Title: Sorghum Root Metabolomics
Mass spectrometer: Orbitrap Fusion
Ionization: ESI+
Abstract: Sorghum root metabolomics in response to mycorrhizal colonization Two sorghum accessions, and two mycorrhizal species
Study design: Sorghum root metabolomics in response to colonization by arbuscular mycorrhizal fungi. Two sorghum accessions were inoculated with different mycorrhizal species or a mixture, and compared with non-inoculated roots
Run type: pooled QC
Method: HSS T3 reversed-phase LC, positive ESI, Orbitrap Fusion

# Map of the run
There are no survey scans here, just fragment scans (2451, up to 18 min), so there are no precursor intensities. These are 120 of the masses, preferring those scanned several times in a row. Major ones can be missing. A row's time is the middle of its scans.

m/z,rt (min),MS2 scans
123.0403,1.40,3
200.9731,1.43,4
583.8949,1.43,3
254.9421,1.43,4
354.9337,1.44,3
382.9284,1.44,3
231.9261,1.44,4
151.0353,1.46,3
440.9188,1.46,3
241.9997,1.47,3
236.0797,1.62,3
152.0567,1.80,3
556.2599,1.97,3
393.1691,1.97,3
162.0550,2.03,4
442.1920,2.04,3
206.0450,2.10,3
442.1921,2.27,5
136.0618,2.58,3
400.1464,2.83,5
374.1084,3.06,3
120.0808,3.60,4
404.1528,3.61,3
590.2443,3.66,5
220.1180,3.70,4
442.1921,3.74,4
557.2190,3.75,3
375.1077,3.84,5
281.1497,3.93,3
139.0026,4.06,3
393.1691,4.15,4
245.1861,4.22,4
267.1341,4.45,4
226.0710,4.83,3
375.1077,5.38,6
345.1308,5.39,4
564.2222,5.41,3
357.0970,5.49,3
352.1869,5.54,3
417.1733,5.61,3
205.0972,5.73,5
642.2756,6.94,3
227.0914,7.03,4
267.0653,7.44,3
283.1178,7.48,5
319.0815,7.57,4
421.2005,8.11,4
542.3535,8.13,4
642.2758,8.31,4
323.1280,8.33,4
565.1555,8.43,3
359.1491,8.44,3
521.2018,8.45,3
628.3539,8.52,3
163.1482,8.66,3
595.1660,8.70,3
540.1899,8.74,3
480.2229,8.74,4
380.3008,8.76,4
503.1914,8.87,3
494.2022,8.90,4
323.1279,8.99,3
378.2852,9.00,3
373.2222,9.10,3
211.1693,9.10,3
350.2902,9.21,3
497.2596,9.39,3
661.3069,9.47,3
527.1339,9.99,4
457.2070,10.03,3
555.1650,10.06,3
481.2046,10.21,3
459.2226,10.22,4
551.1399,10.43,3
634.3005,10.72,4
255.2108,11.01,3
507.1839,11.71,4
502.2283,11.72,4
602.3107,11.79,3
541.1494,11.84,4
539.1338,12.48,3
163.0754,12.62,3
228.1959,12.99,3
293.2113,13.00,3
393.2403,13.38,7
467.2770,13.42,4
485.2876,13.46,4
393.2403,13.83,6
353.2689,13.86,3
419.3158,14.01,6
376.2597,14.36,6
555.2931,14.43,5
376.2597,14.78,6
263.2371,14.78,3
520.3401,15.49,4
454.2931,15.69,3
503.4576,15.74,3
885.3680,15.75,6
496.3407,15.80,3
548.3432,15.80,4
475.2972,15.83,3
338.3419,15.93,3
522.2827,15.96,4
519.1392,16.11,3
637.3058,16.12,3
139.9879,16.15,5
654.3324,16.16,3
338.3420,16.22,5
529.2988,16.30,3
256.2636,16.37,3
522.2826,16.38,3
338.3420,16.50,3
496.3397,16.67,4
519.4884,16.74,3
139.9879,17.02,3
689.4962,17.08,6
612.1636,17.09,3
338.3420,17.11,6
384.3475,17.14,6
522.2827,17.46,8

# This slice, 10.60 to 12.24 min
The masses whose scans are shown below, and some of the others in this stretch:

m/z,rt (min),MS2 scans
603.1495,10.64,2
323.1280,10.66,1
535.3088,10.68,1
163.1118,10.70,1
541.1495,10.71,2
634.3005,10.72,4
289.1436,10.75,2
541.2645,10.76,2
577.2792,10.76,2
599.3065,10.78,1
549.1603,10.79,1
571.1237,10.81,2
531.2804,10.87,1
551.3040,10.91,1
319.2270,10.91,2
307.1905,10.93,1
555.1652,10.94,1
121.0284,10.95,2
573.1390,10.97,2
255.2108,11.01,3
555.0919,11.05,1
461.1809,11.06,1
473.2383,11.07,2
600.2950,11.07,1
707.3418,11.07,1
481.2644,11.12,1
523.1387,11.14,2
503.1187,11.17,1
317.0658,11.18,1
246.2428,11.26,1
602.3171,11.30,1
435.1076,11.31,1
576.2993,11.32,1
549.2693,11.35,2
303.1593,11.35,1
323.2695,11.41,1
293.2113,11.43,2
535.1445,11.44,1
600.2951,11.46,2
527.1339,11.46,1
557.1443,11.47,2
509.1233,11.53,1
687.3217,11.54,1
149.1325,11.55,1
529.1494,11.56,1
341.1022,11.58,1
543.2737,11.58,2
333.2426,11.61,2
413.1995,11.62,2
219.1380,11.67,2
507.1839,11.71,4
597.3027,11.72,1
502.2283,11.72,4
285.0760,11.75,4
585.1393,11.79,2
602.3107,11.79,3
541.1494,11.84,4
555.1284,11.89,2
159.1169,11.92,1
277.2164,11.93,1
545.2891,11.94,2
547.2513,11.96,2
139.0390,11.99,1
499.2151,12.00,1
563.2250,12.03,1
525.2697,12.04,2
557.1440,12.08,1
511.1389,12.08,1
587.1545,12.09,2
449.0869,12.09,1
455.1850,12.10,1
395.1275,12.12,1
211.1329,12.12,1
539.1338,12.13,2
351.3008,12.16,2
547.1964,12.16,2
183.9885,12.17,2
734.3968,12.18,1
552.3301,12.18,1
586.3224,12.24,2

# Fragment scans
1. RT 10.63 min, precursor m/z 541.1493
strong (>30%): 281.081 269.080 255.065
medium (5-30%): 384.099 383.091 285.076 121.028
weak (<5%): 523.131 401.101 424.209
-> Best ion formula, uncertain: C31H25O9+. A better scan would help confirm this.
Peak formulas, by exact mass:
  121.028 C7H5O2+
  255.065 C15H11O4+
  269.080 C16H13O4+
  281.081 C17H13O4+
  285.076 C16H13O5+

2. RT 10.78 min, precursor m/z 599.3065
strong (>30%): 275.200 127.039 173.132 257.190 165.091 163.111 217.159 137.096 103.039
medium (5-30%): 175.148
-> The ion is C30H47O12+.
Peak formulas, by exact mass:
  103.039 C4H7O3+
  127.039 C6H7O3+
  137.096 C9H13O+
  163.111 C11H15O+
  165.091 C10H13O2+
  173.132 C13H17+
  175.148 C13H19+
  217.159 C15H21O+
  275.200 C18H27O2+

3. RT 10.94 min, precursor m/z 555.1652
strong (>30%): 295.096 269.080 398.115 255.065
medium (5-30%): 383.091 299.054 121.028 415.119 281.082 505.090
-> C23H29FN4O9P+ fits the precursor's mass; [M+H]+ of C23H28FN4O9P. Structure not assigned.
Peak formulas, by exact mass:
  415.119 C21H21FN2O4P+ (loss of C2H8N2O5)

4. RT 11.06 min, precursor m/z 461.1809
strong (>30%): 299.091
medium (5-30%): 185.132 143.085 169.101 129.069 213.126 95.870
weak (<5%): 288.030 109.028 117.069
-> Formula only (level 4): C24H28O9, [M+H]+.
Peak formulas, by exact mass:
  109.028 C6H5O2+
  117.069 C9H9+
  129.069 C10H9+
  143.085 C11H11+
  169.101 C13H13+
  185.132 C14H17+
  213.126 C15H17O+
  299.091 C17H15O5+ (loss of C7H14O4)

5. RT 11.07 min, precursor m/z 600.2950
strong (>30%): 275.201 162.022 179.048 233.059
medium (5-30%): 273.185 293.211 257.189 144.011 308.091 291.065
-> The ion is C28H46N3O9S+.
Peak formulas, by exact mass:
  144.011 C5H6NO2S+
  162.022 C5H8NO3S+
  257.189 C18H25O+
  275.201 C18H27O2+
  291.065 C18H11O4+
  293.211 C18H29O3+

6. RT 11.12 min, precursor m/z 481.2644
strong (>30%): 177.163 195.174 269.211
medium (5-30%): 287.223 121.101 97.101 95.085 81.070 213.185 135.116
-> C22H41O11+; most likely C22H40O11 as [M+H]+. No structure assigned.
Peak formulas, by exact mass:
  81.070 C6H9+
  95.085 C7H11+
  97.101 C7H13+
  121.101 C9H13+
  135.116 C10H15+
  177.163 C13H21+
  195.174 C13H23O+
  213.185 C13H25O2+
  269.211 C16H29O3+

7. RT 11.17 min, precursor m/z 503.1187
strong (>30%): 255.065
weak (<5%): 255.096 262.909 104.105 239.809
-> Best ion formula, uncertain: C24H23O12+.
Ranked candidates for C24H22O12 [M+H]+:
  O=C(O)CC(=O)OC1C(Oc2ccc3c(=O)c(-c4ccc(O)cc4)coc3c2)OC(CO)C(O)C1O: 0.26
  O=C(O)CC(=O)OCC1OC(Oc2cc(O)c3c(=O)c(-c4ccccc4)coc3c2)C(O)C(O)C1O: 0.10
  Malonyldaidzin, O=C(O)CC(=O)OCC1OC(Oc2ccc3c(=O)c(-c4ccc(O)cc4)coc3c2)C(O)C(O)C1O: 0.09
  O=C(O)CC(=O)Oc1ccc(-c2coc3cc(OC4OC(CO)C(O)C(O)C4O)ccc3c2=O)cc1: 0.03
  something else: 0.52
Peak formulas, by exact mass:
  255.065 C15H11O4+

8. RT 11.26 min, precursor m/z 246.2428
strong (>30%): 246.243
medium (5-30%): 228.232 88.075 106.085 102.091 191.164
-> The ion is C14H32NO2+. Class: Fatty Acyls.
Peak formulas, by exact mass:
  228.232 C14H30NO+ (loss of H2O)
  246.243 C14H32NO2+ precursor

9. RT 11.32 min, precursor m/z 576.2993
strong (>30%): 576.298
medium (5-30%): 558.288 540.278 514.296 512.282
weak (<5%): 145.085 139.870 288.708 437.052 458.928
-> C31H48NO5P2+ fits the precursor's mass; [M+H]+ of C31H47NO5P2. Structure not assigned.
Peak formulas, by exact mass:
  540.278 C31H44NO3P2+ (loss of 2 H2O)
  558.288 C31H46NO4P2+ (loss of H2O)
  576.298 C31H48NO5P2+ precursor

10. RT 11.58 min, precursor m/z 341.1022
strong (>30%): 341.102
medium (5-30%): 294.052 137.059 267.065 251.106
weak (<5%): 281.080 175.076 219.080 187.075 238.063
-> C19H17O6+; most likely C19H16O6 as [M+H]+. No structure assigned.
Peak formulas, by exact mass:
  137.059 C8H9O2+
  187.075 C12H11O2+ (loss of C7H6O4)
  219.080 C16H11O+ (loss of C3H6O5)
  251.106 C17H15O2+ (loss of C2H2O4)
  267.065 C16H11O4+ (loss of C3H6O2)
  281.080 C17H13O4+ (loss of C2H4O2)
  294.052 C17H10O5+•
  341.102 C19H17O6+ precursor

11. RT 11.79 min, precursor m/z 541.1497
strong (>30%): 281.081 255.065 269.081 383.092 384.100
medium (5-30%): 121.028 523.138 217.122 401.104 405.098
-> No confident match or formula.

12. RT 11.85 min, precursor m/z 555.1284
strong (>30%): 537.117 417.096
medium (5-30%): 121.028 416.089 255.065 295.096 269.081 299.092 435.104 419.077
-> Best ion formula, uncertain: C31H23O10+. A better scan would help confirm this.
Peak formulas, by exact mass:
  121.028 C7H5O2+
  255.065 C15H11O4+
  417.096 C24H17O7+ (loss of C7H6O3)
  537.117 C31H21O9+ (loss of H2O)

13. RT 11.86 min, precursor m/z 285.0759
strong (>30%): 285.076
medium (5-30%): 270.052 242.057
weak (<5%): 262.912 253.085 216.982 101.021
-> The ion is C16H13O5+.

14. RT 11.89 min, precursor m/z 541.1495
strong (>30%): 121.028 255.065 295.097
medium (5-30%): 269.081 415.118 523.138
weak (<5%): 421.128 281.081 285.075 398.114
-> No annotation.

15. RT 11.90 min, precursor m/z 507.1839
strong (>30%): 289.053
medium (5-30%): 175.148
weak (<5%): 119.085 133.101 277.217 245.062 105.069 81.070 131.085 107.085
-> Best ion formula, uncertain: C23H32NaO11+. A better scan would help confirm this.
Peak formulas, by exact mass:
  119.085 C9H11+
  133.101 C10H13+
  175.148 C13H19+
  245.062 C8H14NaO7+
  289.053 C9H14NaO9+

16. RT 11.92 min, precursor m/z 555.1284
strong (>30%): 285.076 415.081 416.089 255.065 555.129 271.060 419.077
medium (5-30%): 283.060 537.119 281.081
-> Best ion formula, uncertain: C31H23O10+. A better scan would help confirm this.
Peak formulas, by exact mass:
  255.065 C15H11O4+
  271.060 C15H11O5+
  281.081 C17H13O4+
  283.060 C16H11O5+
  285.076 C16H13O5+
  416.089 C24H16O7+•
  555.129 C31H23O10+ precursor

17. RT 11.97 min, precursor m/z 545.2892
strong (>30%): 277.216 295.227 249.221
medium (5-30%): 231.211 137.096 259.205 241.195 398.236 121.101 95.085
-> Best ion formula, uncertain: C26H45N2O8S+.
Peak formulas, by exact mass:
  95.085 C7H11+
  121.101 C9H13+
  137.096 C9H13O+
  231.211 C17H27+
  241.195 C18H25+
  249.221 C17H29O+
  259.205 C18H27O+
  277.216 C18H29O2+
  295.227 C18H31O3+
  398.236 C24H34N2OS+•

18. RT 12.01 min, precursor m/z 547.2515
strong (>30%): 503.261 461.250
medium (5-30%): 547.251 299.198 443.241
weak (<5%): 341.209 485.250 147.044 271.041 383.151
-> C27H40NaO10+; most likely C27H40O10 as [M+Na]+. No structure assigned.

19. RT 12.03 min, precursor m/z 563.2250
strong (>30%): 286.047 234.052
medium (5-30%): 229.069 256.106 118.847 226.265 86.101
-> Comes out with scan 18, and together they fit one molecule, C27H40O10, as [M+Na]+ there and [M+K]+ here. That would make the ion C27H40KO10+.
Peak formulas, by exact mass:
  229.069 C10H13O6+
  234.052 C12H10O5+•
  286.047 C15H10O6+•

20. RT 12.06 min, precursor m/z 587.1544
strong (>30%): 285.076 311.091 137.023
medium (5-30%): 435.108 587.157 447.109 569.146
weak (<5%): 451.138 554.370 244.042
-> Best ion formula, uncertain: C32H27O11+.
Peak formulas, by exact mass:
  137.023 C7H5O3+
  285.076 C16H13O5+
  587.157 C32H27O11+ precursor

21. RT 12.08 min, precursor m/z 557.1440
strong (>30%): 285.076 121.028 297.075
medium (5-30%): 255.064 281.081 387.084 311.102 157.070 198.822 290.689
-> Best ion formula, uncertain: C31H25O10+.
Ranked candidates for C31H24O10 [M+H]+:
  Dianhydroaurasperone C, COc1cc(OC)c2c(O)c3c(=O)cc(C)oc3c(-c3c(OC)c4c(O)c5c(O)cc(C)oc5cc4cc3=O)c2c1: 0.14
  something else: 0.86
Peak formulas, by exact mass:
  121.028 C7H5O2+
  255.064 C15H11O4+
  285.076 C16H13O5+
  297.075 C17H13O5+

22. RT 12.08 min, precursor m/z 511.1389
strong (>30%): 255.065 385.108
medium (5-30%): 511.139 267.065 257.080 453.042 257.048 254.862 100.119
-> Best ion formula, uncertain: C30H23O8+.
Peak formulas, by exact mass:
  255.065 C15H11O4+
  257.080 C15H13O4+
  267.065 C16H11O4+
  511.139 C30H23O8+ precursor

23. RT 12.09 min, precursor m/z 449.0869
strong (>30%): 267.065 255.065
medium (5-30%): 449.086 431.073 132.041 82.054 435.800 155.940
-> Best formula C24H16O9 as [M+H]+; not identified further.
Peak formulas, by exact mass:
  255.065 C15H11O4+ (loss of C9H6O5)
  267.065 C16H11O4+ (loss of C8H6O5)
  449.086 C24H17O9+ precursor

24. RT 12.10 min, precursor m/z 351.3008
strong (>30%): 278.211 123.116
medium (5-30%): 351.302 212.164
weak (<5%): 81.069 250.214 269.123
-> C21H39N2O2+; most likely C21H38N2O2 as [M+H]+. No structure assigned.

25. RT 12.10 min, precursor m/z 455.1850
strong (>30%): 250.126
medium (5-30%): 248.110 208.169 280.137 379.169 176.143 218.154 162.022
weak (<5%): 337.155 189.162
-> Best ion formula, uncertain: C21H31N2O7S+.
Ranked candidates for C21H30N2O7S [M+H]+:
  CCc1cccc(C)c1N(C(=O)CSCC(NC(=O)CC(=O)O)C(=O)O)C(C)COC: 0.48
  something else: 0.52
Peak formulas, by exact mass:
  162.022 C5H8NO3S+
  176.143 C12H18N+
  208.169 C13H22NO+
  218.154 C14H20NO+
  248.110 C14H18NOS+
  250.126 C14H20NOS+

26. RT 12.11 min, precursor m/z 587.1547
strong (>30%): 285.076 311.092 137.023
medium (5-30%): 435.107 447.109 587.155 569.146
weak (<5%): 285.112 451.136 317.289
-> Best ion formula, uncertain: C32H27O11+.
Peak formulas, by exact mass:
  137.023 C7H5O3+
  285.076 C16H13O5+
  587.155 C32H27O11+ precursor

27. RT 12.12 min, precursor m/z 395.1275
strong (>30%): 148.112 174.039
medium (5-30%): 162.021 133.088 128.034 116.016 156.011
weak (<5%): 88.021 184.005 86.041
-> Tentative formulas, best first: C18H23N2O6S+, score 0.76. If right, neutral C18H22N2O6S, [M+H]+. Assuming C18H23N2O6S+: fragment formulas: 174.039 C6H8NO5+, 162.021 C5H8NO3S+, 156.011 C6H6NO2S+, 148.112 C10H14N+, 128.034 C5H6NO3+, 116.016 C4H6NOS+.

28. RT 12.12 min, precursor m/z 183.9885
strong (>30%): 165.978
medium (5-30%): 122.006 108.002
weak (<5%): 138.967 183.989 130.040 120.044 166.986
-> Tentatively 2-hydroxysulfanyl-1,3-benzothiazole, OSc1nc2ccccc2s1 (C7H5NOS2, [M+H]+).
Ranked candidates for C7H5NOS2 [M+H]+:
  2-hydroxysulfanyl-1,3-benzothiazole, OSc1nc2ccccc2s1: 0.59
  something else: 0.41
Peak formulas, by exact mass:
  108.002 C6H4S+•
  122.006 C6H4NS+ (loss of CH2OS)
  165.978 C7H4NS2+ (loss of H2O)
  183.989 C7H6NOS2+ precursor

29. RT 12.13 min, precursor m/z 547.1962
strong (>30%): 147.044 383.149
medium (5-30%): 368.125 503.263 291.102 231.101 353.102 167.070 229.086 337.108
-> Best ion formula, uncertain: C31H31O9+.
Peak formulas, by exact mass:
  147.044 C9H7O2+
  167.070 C9H11O3+
  229.086 C14H13O3+
  231.101 C14H15O3+

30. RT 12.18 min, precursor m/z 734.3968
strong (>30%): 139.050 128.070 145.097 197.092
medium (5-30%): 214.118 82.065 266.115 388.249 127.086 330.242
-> By mass alone: 145.097 C6H13N2O2+, 139.050 C6H7N2O2+, 128.070 C6H10NO2+, 127.086 C6H11N2O+, 82.065 C5H8N+.

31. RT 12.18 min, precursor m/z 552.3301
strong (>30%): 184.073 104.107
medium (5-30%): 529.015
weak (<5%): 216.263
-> Best ion formula, uncertain: C26H51NO9P+.
Peak formulas, by exact mass:
  104.107 C5H14NO+
  184.073 C5H15NO4P+

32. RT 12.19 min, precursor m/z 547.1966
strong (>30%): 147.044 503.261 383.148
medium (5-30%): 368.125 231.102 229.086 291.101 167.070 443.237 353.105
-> Best ion formula, uncertain: C31H31O9+.
Peak formulas, by exact mass:
  147.044 C9H7O2+
  167.070 C9H11O3+
  229.086 C14H13O3+
  291.101 C19H15O3+
  368.125 C21H20O6+•
  383.148 C22H23O6+ (loss of C9H8O3)

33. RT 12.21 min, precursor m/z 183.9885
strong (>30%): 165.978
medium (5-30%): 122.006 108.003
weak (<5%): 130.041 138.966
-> Tentatively 2-hydroxysulfanyl-1,3-benzothiazole, OSc1nc2ccccc2s1 (C7H5NOS2, [M+H]+).
Ranked candidates for C7H5NOS2 [M+H]+:
  2-hydroxysulfanyl-1,3-benzothiazole, OSc1nc2ccccc2s1: 0.59
  something else: 0.41
Peak formulas, by exact mass:
  122.006 C6H4NS+ (loss of CH2OS)
  165.978 C7H4NS2+ (loss of H2O)

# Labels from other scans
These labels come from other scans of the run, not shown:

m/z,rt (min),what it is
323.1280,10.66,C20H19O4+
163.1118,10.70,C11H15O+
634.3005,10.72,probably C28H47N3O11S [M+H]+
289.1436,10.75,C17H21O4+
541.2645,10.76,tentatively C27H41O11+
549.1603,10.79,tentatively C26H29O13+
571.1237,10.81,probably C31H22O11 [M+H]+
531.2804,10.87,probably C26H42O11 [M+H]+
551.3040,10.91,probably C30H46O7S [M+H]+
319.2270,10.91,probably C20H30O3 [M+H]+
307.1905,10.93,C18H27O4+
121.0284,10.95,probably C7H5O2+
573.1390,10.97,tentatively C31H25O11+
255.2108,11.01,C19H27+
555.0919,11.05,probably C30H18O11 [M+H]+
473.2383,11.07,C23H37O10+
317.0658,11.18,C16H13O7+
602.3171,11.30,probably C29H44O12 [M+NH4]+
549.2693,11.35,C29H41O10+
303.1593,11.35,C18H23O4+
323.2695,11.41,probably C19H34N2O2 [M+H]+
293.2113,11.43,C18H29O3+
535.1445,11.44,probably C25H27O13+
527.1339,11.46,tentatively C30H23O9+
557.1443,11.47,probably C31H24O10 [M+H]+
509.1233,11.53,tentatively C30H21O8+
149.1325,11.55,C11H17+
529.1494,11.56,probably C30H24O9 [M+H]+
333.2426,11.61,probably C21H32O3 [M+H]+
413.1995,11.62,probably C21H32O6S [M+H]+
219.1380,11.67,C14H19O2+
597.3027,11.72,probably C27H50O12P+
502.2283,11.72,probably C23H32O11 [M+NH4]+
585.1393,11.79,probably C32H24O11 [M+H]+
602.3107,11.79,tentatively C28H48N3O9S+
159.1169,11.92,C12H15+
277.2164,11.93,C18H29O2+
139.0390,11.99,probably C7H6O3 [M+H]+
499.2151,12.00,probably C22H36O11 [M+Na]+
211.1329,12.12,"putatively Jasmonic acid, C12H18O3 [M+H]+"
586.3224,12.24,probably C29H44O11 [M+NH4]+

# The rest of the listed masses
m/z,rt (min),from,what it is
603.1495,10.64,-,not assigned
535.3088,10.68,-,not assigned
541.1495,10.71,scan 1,tentatively C31H25O9+
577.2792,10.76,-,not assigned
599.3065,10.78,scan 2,C30H47O12+
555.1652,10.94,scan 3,probably C23H28FN4O9P [M+H]+
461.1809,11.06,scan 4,probably C24H28O9 [M+H]+
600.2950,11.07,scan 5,C28H46N3O9S+
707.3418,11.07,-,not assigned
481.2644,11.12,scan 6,probably C22H40O11 [M+H]+
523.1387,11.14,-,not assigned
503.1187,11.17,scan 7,tentatively C24H23O12+
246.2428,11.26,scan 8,C14H32NO2+
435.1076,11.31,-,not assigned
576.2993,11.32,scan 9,probably C31H47NO5P2 [M+H]+
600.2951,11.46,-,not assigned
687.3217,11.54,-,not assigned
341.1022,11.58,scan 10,probably C19H16O6 [M+H]+
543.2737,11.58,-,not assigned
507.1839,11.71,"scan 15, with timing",probably [M+Na]+ of the molecule that gives 502.2283 (C23H32O11)
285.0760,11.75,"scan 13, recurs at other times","probably C16H13O5+ (perhaps background, or a peak's tail)"
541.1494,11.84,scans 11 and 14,not assigned
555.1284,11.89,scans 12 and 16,tentatively C31H23O10+
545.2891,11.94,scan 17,tentatively C26H45N2O8S+
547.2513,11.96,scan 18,probably C27H40O10 [M+Na]+
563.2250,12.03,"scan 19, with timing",probably [M+K]+ of the molecule that gives 547.2513 (C27H40O10)
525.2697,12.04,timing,probably [M+H]+ of the molecule that gives 547.2513 (C27H40O10)
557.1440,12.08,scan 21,tentatively C31H25O10+
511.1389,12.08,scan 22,tentatively C30H23O8+
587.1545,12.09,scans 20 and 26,tentatively C32H27O11+
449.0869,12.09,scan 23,probably C24H16O9 [M+H]+
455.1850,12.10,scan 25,tentatively C21H31N2O7S+
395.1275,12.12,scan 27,not assigned
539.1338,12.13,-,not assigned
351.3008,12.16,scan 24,probably C21H38N2O2 [M+H]+
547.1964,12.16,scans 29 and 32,tentatively C31H31O9+
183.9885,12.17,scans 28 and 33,"tentatively 2-hydroxysulfanyl-1,3-benzothiazole, C7H5NOS2 [M+H]+, usually a lab contaminant"
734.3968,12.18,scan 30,not assigned
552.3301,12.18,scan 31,tentatively C26H51NO9P+

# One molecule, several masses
- At 11.72 min, 2 masses probably come from one molecule, C23H32O11: 502.2283 [M+NH4]+ and 507.1839 [M+Na]+.
- At 11.96 min, 3 masses probably come from one molecule, C27H40O10: 547.2513 [M+Na]+, 525.2697 [M+H]+ and 563.2250 [M+K]+.